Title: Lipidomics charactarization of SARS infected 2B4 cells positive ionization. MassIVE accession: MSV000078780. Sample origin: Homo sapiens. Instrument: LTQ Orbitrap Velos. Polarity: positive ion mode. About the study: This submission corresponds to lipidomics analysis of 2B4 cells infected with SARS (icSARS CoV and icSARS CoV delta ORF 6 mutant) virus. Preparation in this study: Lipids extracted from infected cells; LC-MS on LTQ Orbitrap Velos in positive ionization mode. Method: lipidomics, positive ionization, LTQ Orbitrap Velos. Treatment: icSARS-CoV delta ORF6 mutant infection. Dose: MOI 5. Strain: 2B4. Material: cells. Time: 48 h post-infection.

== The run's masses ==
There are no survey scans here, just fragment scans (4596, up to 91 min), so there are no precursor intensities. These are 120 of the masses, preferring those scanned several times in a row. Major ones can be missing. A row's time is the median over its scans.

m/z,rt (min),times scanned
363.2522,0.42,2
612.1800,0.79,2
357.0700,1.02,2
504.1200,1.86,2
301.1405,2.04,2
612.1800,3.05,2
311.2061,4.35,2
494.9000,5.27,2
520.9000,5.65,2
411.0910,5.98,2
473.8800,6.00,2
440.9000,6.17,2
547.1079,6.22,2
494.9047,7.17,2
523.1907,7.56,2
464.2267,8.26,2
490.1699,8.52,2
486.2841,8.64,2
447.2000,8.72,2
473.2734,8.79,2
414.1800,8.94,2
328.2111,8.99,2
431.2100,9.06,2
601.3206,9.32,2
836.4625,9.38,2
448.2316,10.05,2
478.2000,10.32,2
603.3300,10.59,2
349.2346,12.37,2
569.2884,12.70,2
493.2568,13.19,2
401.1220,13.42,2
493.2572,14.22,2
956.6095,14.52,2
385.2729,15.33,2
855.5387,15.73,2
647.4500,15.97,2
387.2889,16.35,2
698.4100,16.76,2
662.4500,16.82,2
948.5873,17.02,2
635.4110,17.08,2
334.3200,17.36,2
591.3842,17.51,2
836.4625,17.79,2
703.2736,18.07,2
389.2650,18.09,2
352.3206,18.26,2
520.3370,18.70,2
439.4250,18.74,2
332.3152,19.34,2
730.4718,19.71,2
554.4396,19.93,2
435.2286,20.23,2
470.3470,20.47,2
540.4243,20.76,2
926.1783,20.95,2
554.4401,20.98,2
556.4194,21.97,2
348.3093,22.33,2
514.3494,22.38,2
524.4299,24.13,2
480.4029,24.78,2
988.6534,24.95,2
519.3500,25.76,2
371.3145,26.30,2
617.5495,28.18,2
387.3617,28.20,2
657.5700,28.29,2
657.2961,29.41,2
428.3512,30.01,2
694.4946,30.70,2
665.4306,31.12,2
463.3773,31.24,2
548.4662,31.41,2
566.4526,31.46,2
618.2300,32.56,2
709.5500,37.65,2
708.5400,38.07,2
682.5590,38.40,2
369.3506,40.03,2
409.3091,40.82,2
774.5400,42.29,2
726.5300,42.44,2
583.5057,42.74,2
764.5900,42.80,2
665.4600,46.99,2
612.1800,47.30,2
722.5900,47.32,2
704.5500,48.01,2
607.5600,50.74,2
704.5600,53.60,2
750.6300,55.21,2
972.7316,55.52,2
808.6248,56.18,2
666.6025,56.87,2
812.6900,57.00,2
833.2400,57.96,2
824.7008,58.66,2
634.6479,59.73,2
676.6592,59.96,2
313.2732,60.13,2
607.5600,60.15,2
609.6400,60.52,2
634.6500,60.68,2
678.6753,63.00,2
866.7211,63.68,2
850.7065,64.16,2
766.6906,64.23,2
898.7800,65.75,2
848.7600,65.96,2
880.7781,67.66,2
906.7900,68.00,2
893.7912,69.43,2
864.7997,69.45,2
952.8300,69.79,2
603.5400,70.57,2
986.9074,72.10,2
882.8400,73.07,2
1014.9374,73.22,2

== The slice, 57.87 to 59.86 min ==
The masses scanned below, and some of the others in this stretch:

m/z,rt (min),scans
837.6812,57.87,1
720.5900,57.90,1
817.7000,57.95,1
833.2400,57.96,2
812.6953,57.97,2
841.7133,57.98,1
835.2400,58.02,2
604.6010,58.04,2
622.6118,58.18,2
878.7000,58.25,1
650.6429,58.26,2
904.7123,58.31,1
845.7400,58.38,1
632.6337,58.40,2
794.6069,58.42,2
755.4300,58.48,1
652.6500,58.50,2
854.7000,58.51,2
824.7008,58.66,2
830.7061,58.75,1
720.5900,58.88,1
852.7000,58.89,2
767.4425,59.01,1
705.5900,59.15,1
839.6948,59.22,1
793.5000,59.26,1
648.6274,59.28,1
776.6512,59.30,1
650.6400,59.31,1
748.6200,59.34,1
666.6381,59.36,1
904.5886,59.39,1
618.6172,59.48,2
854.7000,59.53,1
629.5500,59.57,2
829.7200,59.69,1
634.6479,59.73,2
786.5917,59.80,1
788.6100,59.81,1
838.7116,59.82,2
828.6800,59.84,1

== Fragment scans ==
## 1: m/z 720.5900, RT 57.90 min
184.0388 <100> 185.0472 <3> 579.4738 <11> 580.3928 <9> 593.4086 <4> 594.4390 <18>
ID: Candidate ion formulas, none certain: C47H78NO4+ 0.43.

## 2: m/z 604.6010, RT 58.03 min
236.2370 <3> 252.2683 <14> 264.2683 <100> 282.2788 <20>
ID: Fragment formulas: 282.2788 C18H36NO+, 264.2683 C18H34N+, 252.2683 C17H34N+. The fragments point to ceramide: Cer 18:1;O2/22:0, C40H79NO3, [M+H-H2O]+.

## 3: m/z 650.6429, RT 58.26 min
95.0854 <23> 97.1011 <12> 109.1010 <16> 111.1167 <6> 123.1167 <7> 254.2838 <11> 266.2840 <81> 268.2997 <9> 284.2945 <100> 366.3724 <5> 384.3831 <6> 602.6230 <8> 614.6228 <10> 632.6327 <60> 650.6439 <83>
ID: Assigned ions: 632.6327 C42H82NO2+, 284.2945 C18H38NO+, 266.2840 C18H36N+, 95.0854 C7H11+. Ion formula C42H84NO3+; adduct and structure open. Confidence 1.00. Class: Sphingolipids.

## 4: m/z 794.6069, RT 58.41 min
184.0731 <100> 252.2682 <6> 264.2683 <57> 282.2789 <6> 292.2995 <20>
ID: Fragment formulas: 292.2995 C20H38N+, 282.2789 C18H36NO+, 264.2683 C18H34N+, 184.0731 C5H15NO4P+. Level 3: PC O-38:5 | C46H84NO7P | [M+H]+.

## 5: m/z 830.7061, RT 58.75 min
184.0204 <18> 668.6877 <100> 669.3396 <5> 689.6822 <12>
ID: Ion formula probably C48H96NO9+. This scan alone may not settle the call. Confidence 0.68.

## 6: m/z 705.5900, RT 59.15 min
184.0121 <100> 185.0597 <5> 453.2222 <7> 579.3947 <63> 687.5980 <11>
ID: Ion formula probably C39H82N2O6P+. This scan alone may not settle the call. Confidence 0.75.

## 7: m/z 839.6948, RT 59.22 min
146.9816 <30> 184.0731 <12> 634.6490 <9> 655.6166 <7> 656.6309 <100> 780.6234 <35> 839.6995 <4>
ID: Fragments: 780.6234 C44H88NNaO6P+, 634.6490 C42H84NO2+, 146.9816 C2H5NaO4P+. C47H97N2NaO6P+; most likely C47H97N2O6P as [M+Na]+. No structure assigned. Confidence 0.76. Class: Sphingolipids.

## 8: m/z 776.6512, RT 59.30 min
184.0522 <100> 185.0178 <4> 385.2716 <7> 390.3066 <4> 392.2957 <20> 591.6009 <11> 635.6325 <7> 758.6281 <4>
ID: Lipid PC O-36:0 (C44H90NO7P, [M+H]+); chains and positions are not fixed. Confidence 0.90.

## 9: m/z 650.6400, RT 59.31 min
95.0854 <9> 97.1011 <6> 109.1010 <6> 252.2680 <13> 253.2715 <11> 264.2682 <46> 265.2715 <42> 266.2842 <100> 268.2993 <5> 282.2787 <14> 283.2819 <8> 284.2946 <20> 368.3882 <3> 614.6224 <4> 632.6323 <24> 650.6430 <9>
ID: Assigned ions: 632.6323 C42H82NO2+, 284.2946 C18H38NO+, 266.2842 C18H36N+, 264.2682 C18H34N+. Fragments are those of a ceramide. Mass fits Cer 18:1;O2/24:0, C42H83NO3, as [M+H]+.

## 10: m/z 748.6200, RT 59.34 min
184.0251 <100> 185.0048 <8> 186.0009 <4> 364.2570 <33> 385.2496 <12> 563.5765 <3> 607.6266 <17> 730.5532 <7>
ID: Ion formula probably C42H87NO7P+. This scan alone may not settle the call.

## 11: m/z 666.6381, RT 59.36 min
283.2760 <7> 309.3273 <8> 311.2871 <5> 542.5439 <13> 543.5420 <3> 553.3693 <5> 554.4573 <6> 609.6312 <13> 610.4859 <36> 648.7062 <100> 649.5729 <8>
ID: Ion formula probably C42H84NO4+. This scan alone may not settle the call. Much of the strong signal is not assigned to this ion.

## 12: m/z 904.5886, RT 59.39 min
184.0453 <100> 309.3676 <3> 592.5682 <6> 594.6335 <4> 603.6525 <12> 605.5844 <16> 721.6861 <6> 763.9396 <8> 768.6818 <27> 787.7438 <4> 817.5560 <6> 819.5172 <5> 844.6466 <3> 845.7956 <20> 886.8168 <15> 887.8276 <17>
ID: Fragments: 817.5560 C44H82O11P+, 605.5844 C40H77O3+, 592.5682 C38H74NO3+, 184.0453 C4H10NO7+. Ion formula probably C47H87NO13P+. Confidence 0.76.

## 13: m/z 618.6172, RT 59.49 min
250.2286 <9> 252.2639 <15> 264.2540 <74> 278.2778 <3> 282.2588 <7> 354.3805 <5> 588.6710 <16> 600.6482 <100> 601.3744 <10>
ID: Reads as inorganic or metal-containing ion. Confidence 0.80.

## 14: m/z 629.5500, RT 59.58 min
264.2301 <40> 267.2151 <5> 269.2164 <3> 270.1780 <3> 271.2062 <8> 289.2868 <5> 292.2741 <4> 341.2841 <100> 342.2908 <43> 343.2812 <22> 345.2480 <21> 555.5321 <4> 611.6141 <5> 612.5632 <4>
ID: Peaks explained: 341.2841 C24H37O+, 271.2062 C19H27O+. Ion formula probably C41H73O4+. Confidence 0.77.

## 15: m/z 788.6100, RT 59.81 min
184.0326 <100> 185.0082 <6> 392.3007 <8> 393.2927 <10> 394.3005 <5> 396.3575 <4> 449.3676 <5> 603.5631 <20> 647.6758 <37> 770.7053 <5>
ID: Ion formula probably C44H87NO8P+. This scan alone may not settle the call.

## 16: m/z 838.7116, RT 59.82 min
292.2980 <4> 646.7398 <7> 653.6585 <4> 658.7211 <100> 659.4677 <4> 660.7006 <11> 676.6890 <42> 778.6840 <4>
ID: C50H96NO8+; most likely C50H95NO8 as [M+H]+. No structure assigned. Confidence 0.91. Class: Sphingolipids. This scan alone may not settle the call.

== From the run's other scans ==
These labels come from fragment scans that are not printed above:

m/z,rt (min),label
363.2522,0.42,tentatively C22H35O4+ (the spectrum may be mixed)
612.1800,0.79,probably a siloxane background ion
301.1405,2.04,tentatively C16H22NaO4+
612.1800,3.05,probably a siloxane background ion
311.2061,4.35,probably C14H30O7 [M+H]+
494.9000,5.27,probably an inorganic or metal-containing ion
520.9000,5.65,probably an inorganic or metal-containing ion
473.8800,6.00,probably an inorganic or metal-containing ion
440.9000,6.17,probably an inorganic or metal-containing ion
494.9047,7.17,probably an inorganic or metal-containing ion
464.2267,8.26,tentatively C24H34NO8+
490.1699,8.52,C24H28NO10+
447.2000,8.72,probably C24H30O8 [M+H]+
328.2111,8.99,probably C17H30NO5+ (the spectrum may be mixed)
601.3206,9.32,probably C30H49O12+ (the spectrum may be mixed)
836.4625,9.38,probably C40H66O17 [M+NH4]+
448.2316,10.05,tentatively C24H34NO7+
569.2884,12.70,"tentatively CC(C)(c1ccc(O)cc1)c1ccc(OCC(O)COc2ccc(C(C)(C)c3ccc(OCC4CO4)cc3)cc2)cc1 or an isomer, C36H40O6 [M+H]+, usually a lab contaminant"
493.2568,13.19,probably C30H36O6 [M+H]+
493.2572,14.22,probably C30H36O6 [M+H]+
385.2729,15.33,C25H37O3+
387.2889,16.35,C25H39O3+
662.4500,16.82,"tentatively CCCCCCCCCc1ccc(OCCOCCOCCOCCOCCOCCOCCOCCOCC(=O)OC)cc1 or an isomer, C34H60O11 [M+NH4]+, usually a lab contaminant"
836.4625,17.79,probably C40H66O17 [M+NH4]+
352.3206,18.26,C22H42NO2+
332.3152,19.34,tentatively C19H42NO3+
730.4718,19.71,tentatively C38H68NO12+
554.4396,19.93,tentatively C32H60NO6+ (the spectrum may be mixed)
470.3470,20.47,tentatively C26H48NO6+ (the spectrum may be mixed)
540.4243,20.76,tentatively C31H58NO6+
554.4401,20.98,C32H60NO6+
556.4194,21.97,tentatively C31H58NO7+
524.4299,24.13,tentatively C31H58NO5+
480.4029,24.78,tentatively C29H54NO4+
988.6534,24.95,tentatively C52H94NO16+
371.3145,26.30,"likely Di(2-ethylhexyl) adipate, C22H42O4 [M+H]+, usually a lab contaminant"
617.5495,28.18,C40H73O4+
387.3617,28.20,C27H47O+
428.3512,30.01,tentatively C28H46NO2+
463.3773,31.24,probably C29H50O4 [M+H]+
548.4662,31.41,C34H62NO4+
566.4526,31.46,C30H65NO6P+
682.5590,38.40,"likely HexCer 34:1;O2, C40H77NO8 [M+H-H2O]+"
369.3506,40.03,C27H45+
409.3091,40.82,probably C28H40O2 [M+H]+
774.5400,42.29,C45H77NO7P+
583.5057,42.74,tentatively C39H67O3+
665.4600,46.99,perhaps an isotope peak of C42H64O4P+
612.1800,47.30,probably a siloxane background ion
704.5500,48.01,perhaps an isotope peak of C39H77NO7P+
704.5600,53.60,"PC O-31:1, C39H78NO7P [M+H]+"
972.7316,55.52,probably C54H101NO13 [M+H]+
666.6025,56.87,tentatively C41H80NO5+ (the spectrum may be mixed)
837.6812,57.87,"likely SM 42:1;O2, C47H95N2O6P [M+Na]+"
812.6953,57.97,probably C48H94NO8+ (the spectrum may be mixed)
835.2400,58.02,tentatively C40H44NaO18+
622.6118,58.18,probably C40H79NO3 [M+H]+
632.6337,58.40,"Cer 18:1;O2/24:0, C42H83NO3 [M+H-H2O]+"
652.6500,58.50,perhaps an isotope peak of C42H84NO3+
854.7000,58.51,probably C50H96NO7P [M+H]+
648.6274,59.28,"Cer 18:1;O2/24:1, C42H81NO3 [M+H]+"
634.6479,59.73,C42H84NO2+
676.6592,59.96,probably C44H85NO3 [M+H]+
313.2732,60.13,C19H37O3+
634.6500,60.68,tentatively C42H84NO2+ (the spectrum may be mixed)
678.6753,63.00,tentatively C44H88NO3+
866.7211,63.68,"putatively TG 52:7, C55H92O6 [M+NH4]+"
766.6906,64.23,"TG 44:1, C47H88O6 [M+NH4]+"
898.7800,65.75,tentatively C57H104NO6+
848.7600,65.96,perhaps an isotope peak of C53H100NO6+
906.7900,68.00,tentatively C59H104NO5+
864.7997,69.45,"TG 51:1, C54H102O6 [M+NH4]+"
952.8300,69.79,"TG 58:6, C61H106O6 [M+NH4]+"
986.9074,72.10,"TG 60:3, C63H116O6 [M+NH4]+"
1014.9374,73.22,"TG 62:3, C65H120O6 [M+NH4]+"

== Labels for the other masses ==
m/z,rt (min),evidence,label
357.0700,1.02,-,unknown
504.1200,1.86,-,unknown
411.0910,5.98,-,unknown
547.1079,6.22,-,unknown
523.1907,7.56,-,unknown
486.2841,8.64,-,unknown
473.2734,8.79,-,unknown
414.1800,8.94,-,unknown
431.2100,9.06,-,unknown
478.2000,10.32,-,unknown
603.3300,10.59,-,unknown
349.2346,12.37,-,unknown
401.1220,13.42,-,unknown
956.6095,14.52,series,"probably a PEG-type polymer or detergent, one of a series with steps of C2H4O"
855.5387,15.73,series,"probably a PEG-type polymer or detergent, one of a series with steps of C2H4O"
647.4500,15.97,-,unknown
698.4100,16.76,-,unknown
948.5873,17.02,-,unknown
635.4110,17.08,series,"probably a PEG-type polymer or detergent, one of a series with steps of C2H4O"
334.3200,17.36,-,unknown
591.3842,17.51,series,"probably a PEG-type polymer or detergent, one of a series with steps of C2H4O"
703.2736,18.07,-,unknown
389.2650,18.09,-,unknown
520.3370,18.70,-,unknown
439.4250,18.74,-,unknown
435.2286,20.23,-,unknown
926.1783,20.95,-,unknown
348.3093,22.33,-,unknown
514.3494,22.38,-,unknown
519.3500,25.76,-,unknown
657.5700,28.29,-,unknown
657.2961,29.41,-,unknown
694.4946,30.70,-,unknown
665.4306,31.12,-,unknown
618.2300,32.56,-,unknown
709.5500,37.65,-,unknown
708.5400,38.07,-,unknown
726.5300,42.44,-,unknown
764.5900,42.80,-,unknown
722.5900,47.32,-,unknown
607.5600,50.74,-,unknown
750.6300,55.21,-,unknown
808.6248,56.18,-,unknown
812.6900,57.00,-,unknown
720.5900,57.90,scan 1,unknown
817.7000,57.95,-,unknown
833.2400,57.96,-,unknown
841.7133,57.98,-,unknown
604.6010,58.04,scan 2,"Cer 18:1;O2/22:0, C40H79NO3 [M+H-H2O]+"
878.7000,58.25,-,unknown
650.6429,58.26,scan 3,C42H84NO3+
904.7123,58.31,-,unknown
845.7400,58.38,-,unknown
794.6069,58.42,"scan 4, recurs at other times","PC O-38:5, C46H84NO7P [M+H]+ (perhaps background, or a peak's tail)"
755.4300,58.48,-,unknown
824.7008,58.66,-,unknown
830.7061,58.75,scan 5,tentatively C48H96NO9+
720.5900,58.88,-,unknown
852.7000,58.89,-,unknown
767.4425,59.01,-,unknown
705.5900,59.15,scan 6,tentatively C39H82N2O6P+
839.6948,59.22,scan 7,probably C47H97N2O6P [M+Na]+
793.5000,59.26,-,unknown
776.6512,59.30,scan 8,"PC O-36:0, C44H90NO7P [M+H]+"
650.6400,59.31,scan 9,"Cer 18:1;O2/24:0, C42H83NO3 [M+H]+"
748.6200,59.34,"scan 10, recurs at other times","tentatively C42H87NO7P+ (perhaps background, or a peak's tail)"
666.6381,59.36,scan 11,tentatively C42H84NO4+ (the spectrum may be mixed)
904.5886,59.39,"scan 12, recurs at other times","tentatively C47H87NO13P+ (perhaps background, or a peak's tail)"
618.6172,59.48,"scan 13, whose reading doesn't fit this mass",unknown
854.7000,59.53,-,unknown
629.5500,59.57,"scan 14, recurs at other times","tentatively C41H73O4+ (perhaps background, or a peak's tail)"
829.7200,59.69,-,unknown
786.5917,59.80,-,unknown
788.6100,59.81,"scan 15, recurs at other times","tentatively C44H87NO8P+ (perhaps background, or a peak's tail)"
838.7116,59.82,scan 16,probably C50H95NO8 [M+H]+
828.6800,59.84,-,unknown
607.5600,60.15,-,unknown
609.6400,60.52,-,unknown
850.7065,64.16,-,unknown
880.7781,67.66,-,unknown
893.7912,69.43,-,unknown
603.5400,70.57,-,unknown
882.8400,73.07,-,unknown